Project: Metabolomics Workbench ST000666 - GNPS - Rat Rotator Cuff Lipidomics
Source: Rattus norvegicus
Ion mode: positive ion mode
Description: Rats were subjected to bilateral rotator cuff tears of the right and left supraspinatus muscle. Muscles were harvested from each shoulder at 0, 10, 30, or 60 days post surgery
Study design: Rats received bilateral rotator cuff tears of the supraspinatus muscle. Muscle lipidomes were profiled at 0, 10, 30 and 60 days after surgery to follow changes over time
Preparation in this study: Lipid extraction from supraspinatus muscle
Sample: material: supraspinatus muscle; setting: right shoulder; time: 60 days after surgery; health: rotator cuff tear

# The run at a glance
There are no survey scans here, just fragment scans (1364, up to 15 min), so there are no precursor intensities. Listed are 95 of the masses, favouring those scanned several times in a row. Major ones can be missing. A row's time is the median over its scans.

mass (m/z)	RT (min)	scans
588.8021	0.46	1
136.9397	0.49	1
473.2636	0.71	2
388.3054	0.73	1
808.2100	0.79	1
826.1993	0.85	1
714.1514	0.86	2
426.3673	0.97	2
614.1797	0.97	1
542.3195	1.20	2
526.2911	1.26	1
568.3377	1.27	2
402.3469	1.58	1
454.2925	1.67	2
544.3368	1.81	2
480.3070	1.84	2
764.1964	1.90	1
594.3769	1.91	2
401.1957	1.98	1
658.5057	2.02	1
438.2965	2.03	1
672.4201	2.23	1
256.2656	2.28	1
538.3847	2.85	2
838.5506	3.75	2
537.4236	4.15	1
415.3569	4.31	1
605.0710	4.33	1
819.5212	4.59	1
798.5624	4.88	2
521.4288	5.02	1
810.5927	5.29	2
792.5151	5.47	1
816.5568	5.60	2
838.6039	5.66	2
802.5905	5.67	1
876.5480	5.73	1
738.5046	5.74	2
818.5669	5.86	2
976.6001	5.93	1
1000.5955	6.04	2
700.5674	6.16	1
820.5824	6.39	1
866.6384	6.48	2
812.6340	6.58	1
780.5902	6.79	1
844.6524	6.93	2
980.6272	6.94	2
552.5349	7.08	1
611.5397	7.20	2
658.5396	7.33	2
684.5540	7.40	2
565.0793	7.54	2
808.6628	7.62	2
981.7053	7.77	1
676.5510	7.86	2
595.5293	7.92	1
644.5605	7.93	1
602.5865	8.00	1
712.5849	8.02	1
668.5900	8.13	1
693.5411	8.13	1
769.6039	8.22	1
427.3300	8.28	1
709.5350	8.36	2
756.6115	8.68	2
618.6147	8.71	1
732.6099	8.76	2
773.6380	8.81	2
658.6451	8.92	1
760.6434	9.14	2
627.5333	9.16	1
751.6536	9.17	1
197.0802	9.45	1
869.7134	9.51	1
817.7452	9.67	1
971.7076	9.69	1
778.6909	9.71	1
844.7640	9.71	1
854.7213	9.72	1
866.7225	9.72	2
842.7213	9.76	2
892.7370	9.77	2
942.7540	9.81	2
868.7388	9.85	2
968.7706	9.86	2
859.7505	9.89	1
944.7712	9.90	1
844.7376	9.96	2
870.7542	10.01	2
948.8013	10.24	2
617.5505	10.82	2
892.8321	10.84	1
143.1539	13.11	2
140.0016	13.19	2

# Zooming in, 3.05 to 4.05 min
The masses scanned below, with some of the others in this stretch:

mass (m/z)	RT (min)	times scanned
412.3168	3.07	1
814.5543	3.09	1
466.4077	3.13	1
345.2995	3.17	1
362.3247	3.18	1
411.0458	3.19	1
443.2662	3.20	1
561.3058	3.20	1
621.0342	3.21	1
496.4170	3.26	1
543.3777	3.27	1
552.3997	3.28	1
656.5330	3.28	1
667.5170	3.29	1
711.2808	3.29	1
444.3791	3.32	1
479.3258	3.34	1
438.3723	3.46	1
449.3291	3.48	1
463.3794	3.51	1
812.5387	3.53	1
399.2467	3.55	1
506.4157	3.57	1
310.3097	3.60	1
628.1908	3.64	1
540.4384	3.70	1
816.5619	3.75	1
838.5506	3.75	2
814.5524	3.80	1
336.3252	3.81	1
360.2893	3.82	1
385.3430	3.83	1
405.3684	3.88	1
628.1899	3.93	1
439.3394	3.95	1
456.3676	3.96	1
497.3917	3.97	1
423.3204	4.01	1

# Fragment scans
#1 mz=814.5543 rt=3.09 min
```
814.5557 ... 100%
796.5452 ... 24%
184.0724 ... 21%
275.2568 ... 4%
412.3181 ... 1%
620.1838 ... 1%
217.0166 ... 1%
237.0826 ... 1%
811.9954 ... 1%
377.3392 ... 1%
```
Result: Precursor loses H2O to 796.5452. Fragments: 796.5452 C44H79NO9P+, 275.2568 C16H35O3+, 184.0724 C5H15NO4P+. Likely the lipid PC 36:4;O2 (C44H80NO10P, [M+H]+).

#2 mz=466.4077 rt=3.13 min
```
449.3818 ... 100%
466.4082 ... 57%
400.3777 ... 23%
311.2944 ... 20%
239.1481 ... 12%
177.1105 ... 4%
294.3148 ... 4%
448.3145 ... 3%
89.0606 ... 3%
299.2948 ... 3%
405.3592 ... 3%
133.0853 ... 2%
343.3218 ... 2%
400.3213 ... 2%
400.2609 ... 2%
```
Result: Fragment formulas: 449.3818 C25H53O6+, 400.3777 C24H50NO3+. Composition C25H56NO6+; not identified further. Class: Organooxygen compounds.

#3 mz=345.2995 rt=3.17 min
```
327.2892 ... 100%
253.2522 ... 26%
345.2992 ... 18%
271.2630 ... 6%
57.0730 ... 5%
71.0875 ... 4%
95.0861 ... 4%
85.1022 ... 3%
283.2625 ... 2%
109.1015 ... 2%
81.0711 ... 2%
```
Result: Assigned ions: 327.2892 C20H39O3+, 271.2630 C17H35O2+, 253.2522 C17H33O+. Composition C20H41O4+; not identified further. Class: Glycerolipids.

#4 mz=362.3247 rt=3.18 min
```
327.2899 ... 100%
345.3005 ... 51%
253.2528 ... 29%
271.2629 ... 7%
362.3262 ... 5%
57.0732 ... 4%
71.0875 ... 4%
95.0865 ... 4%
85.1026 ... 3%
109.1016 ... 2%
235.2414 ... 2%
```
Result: Assigned ions: 345.3005 C20H41O4+, 327.2899 C20H39O3+, 253.2528 C17H33O+. Likely the lipid MG 17:0 (C20H40O4, [M+NH4]+).

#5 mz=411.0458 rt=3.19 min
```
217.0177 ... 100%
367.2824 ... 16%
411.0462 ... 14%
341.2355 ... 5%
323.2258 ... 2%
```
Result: Candidate ion formulas, none certain: C10H21O13P2+, score 0.11.

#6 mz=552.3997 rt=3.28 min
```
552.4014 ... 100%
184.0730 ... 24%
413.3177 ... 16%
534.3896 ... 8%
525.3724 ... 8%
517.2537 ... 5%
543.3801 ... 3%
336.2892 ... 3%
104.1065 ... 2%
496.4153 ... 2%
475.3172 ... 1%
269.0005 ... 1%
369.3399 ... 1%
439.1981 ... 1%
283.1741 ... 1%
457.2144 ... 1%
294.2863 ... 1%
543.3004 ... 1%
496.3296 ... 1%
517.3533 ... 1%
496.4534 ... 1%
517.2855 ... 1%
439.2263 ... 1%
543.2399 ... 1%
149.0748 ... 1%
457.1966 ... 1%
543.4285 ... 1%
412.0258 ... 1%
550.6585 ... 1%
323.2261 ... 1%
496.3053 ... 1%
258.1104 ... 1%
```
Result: Assigned product ions: 534.3896 C28H57NO6P+, 475.3172 C25H48O6P+, 184.0730 C5H15NO4P+, 104.1065 C5H14NO+. Fragments are those of a lysophosphatidylcholine. Mass fits LPC 20:0, C28H58NO7P, as [M+H]+.

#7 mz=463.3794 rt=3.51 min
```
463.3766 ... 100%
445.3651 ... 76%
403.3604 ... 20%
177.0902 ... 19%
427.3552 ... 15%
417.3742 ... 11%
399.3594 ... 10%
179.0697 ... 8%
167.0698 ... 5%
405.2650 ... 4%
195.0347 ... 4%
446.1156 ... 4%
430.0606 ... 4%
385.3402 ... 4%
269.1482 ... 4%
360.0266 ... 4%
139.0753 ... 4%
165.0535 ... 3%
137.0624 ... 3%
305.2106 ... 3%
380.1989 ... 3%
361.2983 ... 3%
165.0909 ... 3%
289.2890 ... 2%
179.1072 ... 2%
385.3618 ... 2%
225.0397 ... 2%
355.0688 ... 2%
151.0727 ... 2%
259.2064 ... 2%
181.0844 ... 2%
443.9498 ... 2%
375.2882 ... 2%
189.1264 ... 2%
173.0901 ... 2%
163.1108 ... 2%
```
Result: Peaks explained: 445.3651 C29H49O3+, 427.3552 C29H47O2+, 417.3742 C28H49O2+, 399.3594 C28H47O+, 179.0697 C10H11O3+, 177.0902 C11H13O2+. C29H51O4+; most likely C29H50O4 as [M+H]+. No structure assigned.
Possible structures for C29H50O4 [M+H]+ (probability): 12% CC1=C(C)C(=O)C2(CCC(C)(O)CCCC(C)CCCC(C)CCCC(C)C)OC2(C)C1=O; 11% Alpha-Tocospiro A, CC(=O)C1(O)C(C)=C(C)C(=O)C12CCC(C)(CCCC(C)CCCC(C)CCCC(C)C)O2; 11% CC1=C(CCC(C)(O)CCCC(C)CCCC(C)CCCC(C)C)C(=O)C2(C)OC2(C)C1=O; 5% CC(=O)C12OC(C)(CCCC(C)CCCC(C)CCCC(C)C)CCC1(O)C(=O)C(C)=C2C; 3% CC1=C2CCC(C)(CCCC(C)CCCC(C)CCCC(C)C)OC23OC3(C)C(C)(O)C1=O; 58% none of these

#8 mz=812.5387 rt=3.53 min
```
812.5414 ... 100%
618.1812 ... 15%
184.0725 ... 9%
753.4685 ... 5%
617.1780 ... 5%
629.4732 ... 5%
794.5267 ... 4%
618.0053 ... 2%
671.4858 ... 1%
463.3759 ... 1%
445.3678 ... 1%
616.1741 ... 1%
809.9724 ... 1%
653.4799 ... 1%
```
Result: Precursor loses H2O to 794.5267, C3H9N to 753.4685. Ion formula probably C42H80NNaO10P+. Another ion of the same compound would help confirm this.

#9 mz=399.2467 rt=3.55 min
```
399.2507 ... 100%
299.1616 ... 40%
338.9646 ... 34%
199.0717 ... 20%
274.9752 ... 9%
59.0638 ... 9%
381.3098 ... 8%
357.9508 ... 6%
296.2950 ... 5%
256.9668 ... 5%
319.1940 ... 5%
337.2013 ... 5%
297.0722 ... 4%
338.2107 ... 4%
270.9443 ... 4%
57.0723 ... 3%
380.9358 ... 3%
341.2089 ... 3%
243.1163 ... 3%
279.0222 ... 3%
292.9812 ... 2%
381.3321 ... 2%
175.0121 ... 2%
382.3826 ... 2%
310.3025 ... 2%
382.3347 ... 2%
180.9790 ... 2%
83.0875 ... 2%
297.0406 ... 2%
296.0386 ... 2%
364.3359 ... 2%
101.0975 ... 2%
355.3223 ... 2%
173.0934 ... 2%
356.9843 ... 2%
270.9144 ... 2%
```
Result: Fragments: 341.2089 C15H34O6P+, 299.1616 C12H28O6P+, 199.0717 C6H16O5P+. [M+H]+ of C18H39O7P: Tri(butoxyethyl)phosphate, CCCCOCCOP(=O)(OCCOCCCC)OCCOCCCC, or an isomer much like it.

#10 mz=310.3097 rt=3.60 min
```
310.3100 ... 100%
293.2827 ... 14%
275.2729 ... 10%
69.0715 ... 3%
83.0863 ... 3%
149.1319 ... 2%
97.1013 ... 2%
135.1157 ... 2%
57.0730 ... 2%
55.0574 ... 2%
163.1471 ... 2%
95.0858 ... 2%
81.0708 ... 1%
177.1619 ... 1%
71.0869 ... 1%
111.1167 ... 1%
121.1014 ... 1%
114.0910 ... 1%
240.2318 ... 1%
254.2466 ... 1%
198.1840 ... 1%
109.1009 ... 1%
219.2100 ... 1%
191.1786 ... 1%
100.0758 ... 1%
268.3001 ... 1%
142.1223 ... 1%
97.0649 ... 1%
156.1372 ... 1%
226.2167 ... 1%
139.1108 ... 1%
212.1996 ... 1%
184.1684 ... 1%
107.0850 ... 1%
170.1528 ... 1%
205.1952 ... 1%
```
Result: Fragment formulas: 293.2827 C20H37O+, 275.2729 C20H35+, 149.1319 C11H17+, 83.0863 C6H11+. Composition C20H40NO+; not identified further.

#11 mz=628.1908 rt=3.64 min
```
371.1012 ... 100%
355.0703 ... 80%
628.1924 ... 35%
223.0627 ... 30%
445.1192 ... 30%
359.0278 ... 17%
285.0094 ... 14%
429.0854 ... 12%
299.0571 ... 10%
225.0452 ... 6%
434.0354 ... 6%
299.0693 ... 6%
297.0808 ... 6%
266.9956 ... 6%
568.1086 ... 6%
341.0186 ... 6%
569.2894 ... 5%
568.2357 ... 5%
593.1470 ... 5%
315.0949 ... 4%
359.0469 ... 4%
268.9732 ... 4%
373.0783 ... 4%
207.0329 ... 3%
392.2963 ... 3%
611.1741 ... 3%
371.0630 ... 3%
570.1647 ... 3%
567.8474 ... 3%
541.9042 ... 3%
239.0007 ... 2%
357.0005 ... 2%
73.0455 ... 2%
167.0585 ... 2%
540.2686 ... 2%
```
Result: Likely siloxane background ion.

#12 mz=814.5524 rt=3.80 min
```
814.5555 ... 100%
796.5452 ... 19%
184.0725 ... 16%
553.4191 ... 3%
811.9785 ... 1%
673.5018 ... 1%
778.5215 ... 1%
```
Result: Precursor loses H2O to 796.5452. Peaks explained: 796.5452 C44H79NO9P+, 184.0725 C5H15NO4P+. Likely the lipid PC 36:4;O2 (C44H80NO10P, [M+H]+).

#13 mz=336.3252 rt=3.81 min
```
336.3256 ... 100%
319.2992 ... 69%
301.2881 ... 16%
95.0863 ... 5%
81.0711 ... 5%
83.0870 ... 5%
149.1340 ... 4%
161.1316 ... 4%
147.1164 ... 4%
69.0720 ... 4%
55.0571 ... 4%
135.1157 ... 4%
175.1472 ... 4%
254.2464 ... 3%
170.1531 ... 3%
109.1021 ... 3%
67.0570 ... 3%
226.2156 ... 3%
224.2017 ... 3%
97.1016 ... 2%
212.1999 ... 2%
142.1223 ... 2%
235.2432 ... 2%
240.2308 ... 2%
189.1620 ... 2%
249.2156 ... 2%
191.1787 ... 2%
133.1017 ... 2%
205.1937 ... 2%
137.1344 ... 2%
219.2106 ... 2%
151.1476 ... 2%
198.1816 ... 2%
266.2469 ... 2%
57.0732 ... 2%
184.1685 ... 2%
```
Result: Peaks explained: 319.2992 C22H39O+, 301.2881 C22H37+, 161.1316 C12H17+, 147.1164 C11H15+, 135.1157 C10H15+, 95.0863 C7H11+. Composition C22H42NO+; not identified further.

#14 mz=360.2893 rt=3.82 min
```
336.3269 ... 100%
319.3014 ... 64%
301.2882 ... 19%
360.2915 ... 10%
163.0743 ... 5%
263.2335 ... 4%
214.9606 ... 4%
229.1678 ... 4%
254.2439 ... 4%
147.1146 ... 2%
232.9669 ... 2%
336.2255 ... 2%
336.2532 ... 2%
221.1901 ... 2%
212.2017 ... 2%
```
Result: Ion formula probably C23H38NO2+. This scan alone may not settle the call. Some main peaks are unassigned, so the spectrum may be mixed.

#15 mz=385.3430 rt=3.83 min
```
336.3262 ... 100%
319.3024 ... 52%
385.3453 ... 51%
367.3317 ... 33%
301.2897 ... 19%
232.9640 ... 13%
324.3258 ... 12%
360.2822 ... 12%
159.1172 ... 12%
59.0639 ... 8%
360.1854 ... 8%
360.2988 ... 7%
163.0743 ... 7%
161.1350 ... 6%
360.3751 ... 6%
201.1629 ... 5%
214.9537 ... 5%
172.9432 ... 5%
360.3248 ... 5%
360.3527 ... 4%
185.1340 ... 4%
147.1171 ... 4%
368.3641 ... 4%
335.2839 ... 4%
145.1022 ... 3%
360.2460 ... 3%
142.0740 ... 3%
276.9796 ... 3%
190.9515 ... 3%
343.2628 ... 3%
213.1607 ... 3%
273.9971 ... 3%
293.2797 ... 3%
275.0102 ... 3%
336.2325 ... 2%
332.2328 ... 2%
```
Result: Precursor loses H2O to 367.3317. Low-mass fragments fit 159.1172 C12H15+.

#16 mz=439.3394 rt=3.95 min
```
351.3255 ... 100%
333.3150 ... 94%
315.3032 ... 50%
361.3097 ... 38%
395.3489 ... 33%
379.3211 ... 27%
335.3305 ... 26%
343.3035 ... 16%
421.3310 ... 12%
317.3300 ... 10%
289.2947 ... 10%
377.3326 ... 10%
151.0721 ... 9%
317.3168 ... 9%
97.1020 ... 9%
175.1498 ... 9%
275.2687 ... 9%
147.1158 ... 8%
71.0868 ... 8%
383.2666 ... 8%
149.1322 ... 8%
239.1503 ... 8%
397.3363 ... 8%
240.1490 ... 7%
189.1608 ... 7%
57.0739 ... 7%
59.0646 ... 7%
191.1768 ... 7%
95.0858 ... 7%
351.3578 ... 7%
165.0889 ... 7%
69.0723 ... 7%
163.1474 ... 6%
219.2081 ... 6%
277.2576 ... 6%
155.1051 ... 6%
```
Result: Precursor loses CO2 to 395.3489. Low-mass fragments fit 163.1474 C12H19+, 149.1322 C11H17+, 147.1158 C11H15+, 97.1020 C7H13+, 95.0858 C7H11+. Candidate ion formulas, none certain: C24H48NaO5+, score 0.15.

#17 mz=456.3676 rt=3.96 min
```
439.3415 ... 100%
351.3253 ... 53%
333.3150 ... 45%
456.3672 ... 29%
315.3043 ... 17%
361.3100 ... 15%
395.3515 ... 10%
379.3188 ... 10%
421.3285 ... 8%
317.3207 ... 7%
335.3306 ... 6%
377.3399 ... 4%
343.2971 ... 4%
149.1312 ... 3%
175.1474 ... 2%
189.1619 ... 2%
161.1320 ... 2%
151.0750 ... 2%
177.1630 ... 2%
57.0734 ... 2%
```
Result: Fragments: 439.3415 C26H47O5+, 351.3253 C23H43O2+. Composition C26H50NO5+; not identified further. Class: Fatty Acyls.

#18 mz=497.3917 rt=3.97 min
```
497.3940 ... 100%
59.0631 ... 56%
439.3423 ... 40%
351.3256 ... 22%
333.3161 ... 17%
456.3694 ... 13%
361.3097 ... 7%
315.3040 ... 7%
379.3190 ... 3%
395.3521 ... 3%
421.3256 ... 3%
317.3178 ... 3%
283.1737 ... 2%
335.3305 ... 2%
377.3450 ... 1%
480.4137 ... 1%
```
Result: Ion formula probably C28H53N2O5+. Another ion of the same compound would help confirm this.

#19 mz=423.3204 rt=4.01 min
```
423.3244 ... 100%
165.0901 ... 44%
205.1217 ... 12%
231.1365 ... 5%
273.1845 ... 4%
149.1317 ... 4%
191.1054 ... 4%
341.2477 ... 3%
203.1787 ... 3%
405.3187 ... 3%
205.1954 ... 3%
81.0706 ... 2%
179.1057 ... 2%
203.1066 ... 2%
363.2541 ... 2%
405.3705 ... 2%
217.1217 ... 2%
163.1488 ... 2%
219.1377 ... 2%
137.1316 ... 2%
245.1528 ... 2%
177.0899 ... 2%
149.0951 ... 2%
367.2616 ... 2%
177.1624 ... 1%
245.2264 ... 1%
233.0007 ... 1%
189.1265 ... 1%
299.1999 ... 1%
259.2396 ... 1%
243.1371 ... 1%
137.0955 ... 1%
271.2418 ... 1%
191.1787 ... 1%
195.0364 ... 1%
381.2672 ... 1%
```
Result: Low-mass fragments fit 149.1317 C11H17+, 81.0706 C6H9+. Candidate ion formulas, none certain: C24H43N2O4+, score 0.49.

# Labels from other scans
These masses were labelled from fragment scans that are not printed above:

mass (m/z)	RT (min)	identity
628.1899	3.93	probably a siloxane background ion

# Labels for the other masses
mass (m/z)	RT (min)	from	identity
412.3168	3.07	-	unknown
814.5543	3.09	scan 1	likely PC 36:4;O2, C44H80NO10P [M+H]+
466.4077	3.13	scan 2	C25H56NO6+
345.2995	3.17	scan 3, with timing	probably [M+H]+ of the molecule that gives 362.3247 (likely MG 17:0)
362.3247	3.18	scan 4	likely MG 17:0, C20H40O4 [M+NH4]+
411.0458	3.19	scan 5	unknown
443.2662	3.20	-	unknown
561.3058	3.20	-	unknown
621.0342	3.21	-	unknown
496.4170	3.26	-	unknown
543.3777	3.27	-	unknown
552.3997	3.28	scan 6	LPC 20:0, C28H58NO7P [M+H]+
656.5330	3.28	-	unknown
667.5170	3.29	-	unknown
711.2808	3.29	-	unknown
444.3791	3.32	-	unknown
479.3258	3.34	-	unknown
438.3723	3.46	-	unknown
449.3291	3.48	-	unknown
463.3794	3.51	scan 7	probably C29H50O4 [M+H]+
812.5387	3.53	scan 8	tentatively C42H80NNaO10P+
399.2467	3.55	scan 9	likely Tri(butoxyethyl)phosphate or an isomer, C18H39O7P [M+H]+, usually a lab contaminant
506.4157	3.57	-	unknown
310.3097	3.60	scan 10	C20H40NO+
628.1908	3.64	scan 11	probably a siloxane background ion
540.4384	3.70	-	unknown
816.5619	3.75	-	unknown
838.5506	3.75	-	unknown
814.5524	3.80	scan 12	likely PC 36:4;O2, C44H80NO10P [M+H]+
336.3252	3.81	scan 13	C22H42NO+
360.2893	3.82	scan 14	tentatively C23H38NO2+ (the spectrum may be mixed)
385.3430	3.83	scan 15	unknown
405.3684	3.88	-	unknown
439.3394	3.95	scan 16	unknown
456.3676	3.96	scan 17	C26H50NO5+
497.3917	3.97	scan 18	tentatively C28H53N2O5+
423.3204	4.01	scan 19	unknown

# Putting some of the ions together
- At 3.18 min, 2 masses probably come from one molecule, likely MG 17:0 (C20H40O4): 362.3247 [M+NH4]+ and 345.2995 [M+H]+.